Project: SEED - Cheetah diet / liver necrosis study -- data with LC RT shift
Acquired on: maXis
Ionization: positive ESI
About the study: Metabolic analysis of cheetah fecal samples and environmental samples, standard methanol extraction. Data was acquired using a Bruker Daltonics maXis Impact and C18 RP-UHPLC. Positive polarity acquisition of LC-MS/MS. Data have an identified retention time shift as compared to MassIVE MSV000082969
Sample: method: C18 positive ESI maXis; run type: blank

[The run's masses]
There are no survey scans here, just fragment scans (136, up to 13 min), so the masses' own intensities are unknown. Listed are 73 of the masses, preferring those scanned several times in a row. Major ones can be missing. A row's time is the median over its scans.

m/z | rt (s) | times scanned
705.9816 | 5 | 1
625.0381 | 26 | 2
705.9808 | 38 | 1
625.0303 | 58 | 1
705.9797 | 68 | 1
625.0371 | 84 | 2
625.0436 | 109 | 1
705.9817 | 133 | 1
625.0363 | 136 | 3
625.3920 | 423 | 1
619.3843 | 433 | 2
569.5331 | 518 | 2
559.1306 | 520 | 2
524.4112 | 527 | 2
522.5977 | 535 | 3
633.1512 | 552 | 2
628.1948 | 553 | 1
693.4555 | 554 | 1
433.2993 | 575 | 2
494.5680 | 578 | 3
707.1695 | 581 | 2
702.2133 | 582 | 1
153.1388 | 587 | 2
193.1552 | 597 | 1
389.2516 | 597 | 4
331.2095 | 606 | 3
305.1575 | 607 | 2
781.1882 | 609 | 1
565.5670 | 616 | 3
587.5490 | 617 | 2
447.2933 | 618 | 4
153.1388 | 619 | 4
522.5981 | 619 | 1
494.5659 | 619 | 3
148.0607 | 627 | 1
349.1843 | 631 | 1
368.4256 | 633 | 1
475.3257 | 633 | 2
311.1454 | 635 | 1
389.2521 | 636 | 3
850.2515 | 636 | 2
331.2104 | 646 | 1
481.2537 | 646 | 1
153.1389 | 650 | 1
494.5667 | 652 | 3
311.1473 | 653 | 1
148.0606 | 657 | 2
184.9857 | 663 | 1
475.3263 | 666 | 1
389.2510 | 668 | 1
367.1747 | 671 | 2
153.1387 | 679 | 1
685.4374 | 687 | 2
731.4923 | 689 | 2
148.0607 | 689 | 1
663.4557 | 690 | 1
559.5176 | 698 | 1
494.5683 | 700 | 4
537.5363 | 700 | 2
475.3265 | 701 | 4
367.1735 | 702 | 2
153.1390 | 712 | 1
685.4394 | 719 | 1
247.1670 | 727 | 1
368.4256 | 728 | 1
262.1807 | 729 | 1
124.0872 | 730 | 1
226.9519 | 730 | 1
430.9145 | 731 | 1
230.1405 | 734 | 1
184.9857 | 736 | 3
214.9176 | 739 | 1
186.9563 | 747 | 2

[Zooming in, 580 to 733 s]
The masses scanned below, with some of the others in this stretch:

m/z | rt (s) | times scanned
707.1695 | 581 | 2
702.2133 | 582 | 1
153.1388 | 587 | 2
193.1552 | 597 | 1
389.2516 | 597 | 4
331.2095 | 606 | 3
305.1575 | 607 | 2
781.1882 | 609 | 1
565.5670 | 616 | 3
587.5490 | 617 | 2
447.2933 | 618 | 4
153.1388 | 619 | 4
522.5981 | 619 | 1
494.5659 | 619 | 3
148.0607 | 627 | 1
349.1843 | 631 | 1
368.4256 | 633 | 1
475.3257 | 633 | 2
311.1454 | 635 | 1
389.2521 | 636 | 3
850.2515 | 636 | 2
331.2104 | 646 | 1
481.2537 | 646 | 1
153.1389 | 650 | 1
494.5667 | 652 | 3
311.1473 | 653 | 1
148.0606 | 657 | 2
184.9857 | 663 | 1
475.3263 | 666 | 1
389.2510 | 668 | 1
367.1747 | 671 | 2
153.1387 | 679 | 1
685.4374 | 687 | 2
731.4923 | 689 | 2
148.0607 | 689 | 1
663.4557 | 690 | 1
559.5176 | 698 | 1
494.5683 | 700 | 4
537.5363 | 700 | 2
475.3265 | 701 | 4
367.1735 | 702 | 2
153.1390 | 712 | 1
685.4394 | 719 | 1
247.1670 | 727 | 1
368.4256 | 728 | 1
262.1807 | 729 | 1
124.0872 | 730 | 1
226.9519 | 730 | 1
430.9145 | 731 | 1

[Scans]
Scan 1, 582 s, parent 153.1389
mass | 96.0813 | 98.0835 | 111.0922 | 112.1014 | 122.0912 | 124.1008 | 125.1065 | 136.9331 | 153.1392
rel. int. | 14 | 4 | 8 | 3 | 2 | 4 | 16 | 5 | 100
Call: Ion formula probably C9H17N2+. The call may need more than this one scan. Estimated probability 0.73.
Peaks:
m/z 96.0813 C6H10N+ (C3H7N lost)
m/z 111.0922 C6H11N2+ (C3H6 lost)
m/z 125.1065 C7H13N2+ (C2H4 lost)
m/z 153.1392 precursor

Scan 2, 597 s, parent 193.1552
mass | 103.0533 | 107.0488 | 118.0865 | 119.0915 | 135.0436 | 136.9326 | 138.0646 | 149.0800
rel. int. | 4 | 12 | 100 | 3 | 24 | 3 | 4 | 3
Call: Candidate ion formulas, none certain: C8H21N2O3+, score 0.14. Small ions: 118.0865 C5H12NO2+.

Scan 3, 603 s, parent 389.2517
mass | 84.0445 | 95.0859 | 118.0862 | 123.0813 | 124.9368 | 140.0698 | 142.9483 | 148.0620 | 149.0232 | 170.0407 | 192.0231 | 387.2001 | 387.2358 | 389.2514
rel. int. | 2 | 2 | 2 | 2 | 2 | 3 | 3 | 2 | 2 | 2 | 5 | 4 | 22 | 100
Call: Small ions: 118.0862 C5H12NO2+, 95.0859 C7H11+, 84.0445 C4H6NO+.

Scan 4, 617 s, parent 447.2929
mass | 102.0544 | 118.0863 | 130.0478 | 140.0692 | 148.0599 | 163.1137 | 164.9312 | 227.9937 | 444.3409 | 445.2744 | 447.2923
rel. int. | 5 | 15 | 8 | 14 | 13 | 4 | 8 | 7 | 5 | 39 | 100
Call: Small ions: 118.0863 C5H12NO2+, 102.0544 C4H8NO2+.

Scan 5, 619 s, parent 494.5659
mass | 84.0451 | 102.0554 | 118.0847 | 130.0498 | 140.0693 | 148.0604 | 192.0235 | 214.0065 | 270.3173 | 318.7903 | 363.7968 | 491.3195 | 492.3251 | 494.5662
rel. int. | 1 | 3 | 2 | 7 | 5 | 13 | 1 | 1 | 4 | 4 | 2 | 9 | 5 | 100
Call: Reads as inorganic or metal-containing ion. A better scan would help confirm this. Estimated probability 0.65.

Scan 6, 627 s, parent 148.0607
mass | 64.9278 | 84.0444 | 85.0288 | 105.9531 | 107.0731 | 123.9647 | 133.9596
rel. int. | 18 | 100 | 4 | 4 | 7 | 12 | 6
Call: Tentatively glutamic acid, NC(CCC(=O)O)C(=O)O or a related isomer (C5H9NO4, [M+H]+). Estimated probability 0.69.
Chance of each structure for C5H9NO4 [M+H]+:
glutamic acid, NC(CCC(=O)O)C(=O)O 0.45
other 0.55
Peaks:
m/z 84.0444 C4H6NO+ (CH2O2 + H2O lost)

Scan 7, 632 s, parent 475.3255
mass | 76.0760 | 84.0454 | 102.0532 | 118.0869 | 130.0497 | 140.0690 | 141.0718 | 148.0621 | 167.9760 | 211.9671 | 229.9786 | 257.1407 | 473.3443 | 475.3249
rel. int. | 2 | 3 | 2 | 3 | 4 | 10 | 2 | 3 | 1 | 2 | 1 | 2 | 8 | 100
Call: Small ions: 130.0497 C5H8NO3+, 118.0869 C5H12NO2+, 76.0760 C3H10NO+.

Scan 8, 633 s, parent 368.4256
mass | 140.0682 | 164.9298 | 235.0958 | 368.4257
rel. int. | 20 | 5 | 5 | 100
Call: Ion formula probably C25H54N+.

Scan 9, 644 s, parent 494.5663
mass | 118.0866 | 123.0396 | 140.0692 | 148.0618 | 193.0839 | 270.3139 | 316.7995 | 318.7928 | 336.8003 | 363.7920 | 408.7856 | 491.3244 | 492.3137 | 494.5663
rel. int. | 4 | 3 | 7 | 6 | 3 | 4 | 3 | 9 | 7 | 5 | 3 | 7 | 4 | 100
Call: Ion formula probably C34H72N+.

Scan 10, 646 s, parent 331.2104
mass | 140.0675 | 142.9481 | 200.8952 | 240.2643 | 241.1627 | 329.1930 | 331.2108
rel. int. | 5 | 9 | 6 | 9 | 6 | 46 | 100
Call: Candidate ion formulas, none certain: C21H31OS+, score 0.23.

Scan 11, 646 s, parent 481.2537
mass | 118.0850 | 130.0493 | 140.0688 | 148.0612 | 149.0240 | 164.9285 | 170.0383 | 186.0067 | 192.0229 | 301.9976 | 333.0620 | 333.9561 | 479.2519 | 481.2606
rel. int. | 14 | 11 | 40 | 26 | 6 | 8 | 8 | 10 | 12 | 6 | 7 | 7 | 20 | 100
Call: Small ions: 130.0493 C5H8NO3+.

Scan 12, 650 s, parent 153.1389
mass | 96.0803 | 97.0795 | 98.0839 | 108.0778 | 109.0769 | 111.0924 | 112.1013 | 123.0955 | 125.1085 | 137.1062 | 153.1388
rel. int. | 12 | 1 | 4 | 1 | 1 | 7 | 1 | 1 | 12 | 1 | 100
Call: Composition C9H17N2+; not identified further. Estimated probability 0.96. Class: Azepanes. A better scan would help confirm this.
Peaks:
m/z 96.0803 C6H10N+ (C3H7N lost)
m/z 109.0769 C6H9N2+ (C3H8 lost)
m/z 111.0924 C6H11N2+ (C3H6 lost)
m/z 153.1388 precursor

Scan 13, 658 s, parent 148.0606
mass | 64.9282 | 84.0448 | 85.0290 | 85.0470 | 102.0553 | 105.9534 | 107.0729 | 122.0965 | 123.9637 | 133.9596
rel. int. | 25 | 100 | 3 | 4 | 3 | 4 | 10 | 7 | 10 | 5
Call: Tentatively glutamic acid, NC(CCC(=O)O)C(=O)O or a related isomer (C5H9NO4, [M+H]+). Estimated probability 0.68. Class: Carboxylic acids and derivatives.
Chance of each structure for C5H9NO4 [M+H]+:
glutamic acid, NC(CCC(=O)O)C(=O)O 0.45
other 0.55
Peaks:
m/z 84.0448 C4H6NO+ (CH2O2 + H2O lost)

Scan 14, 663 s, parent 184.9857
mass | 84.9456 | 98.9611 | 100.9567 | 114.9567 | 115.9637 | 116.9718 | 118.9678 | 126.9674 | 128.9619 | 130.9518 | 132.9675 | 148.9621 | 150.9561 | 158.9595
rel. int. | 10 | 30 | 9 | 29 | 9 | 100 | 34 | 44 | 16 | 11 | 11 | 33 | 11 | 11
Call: Reads as inorganic or metal-containing ion. Estimated probability 0.80.

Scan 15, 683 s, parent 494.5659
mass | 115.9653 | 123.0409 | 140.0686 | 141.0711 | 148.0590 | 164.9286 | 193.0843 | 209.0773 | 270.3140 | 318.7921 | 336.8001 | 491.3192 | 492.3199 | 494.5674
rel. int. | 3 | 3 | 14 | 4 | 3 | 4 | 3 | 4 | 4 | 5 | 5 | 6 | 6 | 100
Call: Ion formula probably C34H72N+. A better scan would help confirm this.

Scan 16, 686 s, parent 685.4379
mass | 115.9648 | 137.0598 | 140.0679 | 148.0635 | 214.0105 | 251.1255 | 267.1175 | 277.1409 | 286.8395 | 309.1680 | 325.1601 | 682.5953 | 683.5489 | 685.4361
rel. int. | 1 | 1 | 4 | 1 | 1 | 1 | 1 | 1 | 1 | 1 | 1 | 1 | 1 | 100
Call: Ion formula probably C42H63NaO4P+. A better scan would help confirm this.

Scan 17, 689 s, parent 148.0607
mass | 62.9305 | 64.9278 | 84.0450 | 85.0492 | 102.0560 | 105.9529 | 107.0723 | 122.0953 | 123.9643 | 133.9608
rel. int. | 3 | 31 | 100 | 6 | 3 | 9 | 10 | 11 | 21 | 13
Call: Ion formula probably C5H10NO4+. The call may need more than this one scan. Estimated probability 0.61.
Chance of each structure for C5H9NO4 [M+H]+:
glutamic acid, NC(CCC(=O)O)C(=O)O 0.51
other 0.49
Peaks:
m/z 84.0450 C4H6NO+ (CH2O2 + H2O lost)

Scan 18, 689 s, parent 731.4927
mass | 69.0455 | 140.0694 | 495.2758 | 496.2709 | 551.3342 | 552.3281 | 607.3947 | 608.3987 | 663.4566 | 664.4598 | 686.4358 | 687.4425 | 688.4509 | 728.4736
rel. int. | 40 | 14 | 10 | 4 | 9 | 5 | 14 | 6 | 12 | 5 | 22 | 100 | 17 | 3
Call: Neutral losses: C2H7N to 686.4358. Small ions: 69.0455 C3H5N2+.

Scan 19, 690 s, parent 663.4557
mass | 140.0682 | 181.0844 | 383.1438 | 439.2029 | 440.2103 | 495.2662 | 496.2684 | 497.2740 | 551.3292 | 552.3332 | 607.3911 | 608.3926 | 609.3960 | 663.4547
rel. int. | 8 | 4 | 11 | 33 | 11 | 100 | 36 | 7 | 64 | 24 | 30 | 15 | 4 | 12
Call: Tris(2,4-di-tert-butylphenyl)phosphate, C42H63O4P, [M+H]+, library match (level 2). SMILES CC(C)(C)c1ccc(OP(=O)(Oc2ccc(C(C)(C)C)cc2C(C)(C)C)Oc2ccc(C(C)(C)C)cc2C(C)(C)C)c(C(C)(C)C)c1. Class: Organic acids and derivatives > Organic phosphoric acids and derivatives.
Peaks:
m/z 439.2029 C26H32O4P+
m/z 440.2103 C26H33O4P+•
m/z 495.2662 C30H40O4P+
m/z 551.3292 C34H48O4P+
m/z 607.3911 C38H56O4P+ (C4H8 lost)
m/z 663.4547 precursor

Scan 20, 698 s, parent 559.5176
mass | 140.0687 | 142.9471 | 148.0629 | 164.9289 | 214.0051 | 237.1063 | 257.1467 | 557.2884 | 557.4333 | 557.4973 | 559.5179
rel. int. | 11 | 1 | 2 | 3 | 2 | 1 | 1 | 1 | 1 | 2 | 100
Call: Ion formula probably C34H68N2NaO2+. This ion alone may not settle the call.

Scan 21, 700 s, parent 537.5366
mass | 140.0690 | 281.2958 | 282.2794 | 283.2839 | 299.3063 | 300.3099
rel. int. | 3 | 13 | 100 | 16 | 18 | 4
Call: Tentatively N-[2-(hexadecanoylamino)ethyl]hexadecanamide, CCCCCCCCCCCCCCCC(=O)NCCNC(=O)CCCCCCCCCCCCCCC or a related isomer (C34H68N2O2, [M+H]+). Estimated probability 0.68. Class: Fatty Acyls.
Peaks:
m/z 281.2958 C18H37N2+
m/z 282.2794 C18H36NO+
m/z 299.3063 C18H39N2O+

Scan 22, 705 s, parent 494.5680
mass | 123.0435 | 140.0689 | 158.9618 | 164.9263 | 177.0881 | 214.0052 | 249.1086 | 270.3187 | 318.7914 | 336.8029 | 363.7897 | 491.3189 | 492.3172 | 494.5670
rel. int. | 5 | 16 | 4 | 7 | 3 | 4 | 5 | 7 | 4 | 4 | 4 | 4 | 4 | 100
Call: Ion formula probably C34H72N+. A better scan would help confirm this.

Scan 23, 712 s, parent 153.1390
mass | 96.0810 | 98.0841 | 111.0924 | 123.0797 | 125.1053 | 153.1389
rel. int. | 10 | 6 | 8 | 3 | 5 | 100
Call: Ion formula probably C9H17N2+. Estimated probability 0.75.
Peaks:
m/z 96.0810 C6H10N+ (C3H7N lost)
m/z 111.0924 C6H11N2+ (C3H6 lost)
m/z 153.1389 precursor

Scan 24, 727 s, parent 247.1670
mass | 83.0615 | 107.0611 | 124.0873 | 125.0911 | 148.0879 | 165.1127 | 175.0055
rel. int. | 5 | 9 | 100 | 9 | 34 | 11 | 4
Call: Ion formula probably C12H19N6+. Estimated probability 0.74.
Peaks:
m/z 107.0611 C6H7N2+
m/z 124.0873 C6H10N3+
m/z 148.0879 C8H10N3+ (C4H9N3 lost)
m/z 165.1127 C8H13N4+ (C4H6N2 lost)

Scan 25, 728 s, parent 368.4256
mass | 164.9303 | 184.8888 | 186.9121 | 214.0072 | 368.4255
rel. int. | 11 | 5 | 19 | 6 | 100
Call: Ion formula probably C25H54N+.

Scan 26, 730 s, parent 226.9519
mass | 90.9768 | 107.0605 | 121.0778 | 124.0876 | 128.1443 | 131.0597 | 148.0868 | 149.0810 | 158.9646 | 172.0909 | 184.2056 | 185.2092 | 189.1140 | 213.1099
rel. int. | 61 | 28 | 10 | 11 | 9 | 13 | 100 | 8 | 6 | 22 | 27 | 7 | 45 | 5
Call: Reads as salt cluster ion. A better scan would help confirm this. Estimated probability 0.78.

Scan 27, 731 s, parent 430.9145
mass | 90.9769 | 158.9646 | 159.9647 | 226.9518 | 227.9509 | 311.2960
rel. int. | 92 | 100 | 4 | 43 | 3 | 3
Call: Reads as salt cluster ion. Estimated probability 0.84.

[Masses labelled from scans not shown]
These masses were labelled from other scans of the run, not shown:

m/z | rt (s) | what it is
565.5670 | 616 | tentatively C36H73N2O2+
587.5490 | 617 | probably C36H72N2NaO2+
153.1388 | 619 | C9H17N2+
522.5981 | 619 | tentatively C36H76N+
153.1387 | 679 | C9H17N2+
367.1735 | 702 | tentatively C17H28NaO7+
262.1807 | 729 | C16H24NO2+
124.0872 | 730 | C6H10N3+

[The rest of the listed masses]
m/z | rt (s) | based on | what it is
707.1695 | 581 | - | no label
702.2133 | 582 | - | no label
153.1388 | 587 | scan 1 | tentatively C9H17N2+
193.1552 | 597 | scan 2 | no label
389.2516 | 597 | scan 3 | no label
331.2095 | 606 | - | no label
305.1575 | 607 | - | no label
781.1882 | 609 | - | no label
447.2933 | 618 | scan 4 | no label
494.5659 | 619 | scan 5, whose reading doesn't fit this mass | no label
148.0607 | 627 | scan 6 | tentatively glutamic acid or an isomer, C5H9NO4 [M+H]+
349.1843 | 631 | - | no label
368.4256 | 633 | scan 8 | tentatively C25H54N+
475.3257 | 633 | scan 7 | no label
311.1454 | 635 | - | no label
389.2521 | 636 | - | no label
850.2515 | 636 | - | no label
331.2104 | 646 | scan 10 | no label
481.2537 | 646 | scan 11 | no label
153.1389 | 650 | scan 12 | probably C9H17N2+
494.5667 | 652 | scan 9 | tentatively C34H72N+
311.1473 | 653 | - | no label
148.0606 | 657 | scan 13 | tentatively glutamic acid or an isomer, C5H9NO4 [M+H]+
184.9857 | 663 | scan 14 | probably an inorganic or metal-containing ion
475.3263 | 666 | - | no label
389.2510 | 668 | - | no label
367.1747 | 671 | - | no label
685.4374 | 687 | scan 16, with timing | probably [M+Na]+ of the molecule that gives 663.4557 (putatively Tris(2,4-di-tert-butylphenyl)phosphate), usually a lab contaminant
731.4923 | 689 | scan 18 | no label
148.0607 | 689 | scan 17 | tentatively C5H10NO4+
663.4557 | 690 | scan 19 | putatively Tris(2,4-di-tert-butylphenyl)phosphate, C42H63O4P [M+H]+, usually a lab contaminant
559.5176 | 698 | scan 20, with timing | probably [M+Na]+ of the molecule that gives 537.5363 (tentatively N-[2-(hexadecanoylamino)ethyl]hexadecanamide or an isomer), usually a lab contaminant
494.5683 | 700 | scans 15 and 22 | tentatively C34H72N+
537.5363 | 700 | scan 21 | tentatively N-[2-(hexadecanoylamino)ethyl]hexadecanamide or an isomer, C34H68N2O2 [M+H]+, usually a lab contaminant
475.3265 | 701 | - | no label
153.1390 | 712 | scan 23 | tentatively C9H17N2+
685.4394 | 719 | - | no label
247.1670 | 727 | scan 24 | tentatively C12H19N6+
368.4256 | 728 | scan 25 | tentatively C25H54N+
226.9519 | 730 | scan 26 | probably a salt cluster ion
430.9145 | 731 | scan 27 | probably a salt cluster ion

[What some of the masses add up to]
- At 690 s, 2 masses probably come from one molecule, putatively Tris(2,4-di-tert-butylphenyl)phosphate (C42H63O4P), usually a lab contaminant: 663.4557 [M+H]+ and 685.4374 [M+Na]+.
- At 700 s, 2 masses probably come from one molecule, tentatively N-[2-(hexadecanoylamino)ethyl]hexadecanamide or an isomer (C34H68N2O2), usually a lab contaminant: 537.5363 [M+H]+ and 559.5176 [M+Na]+.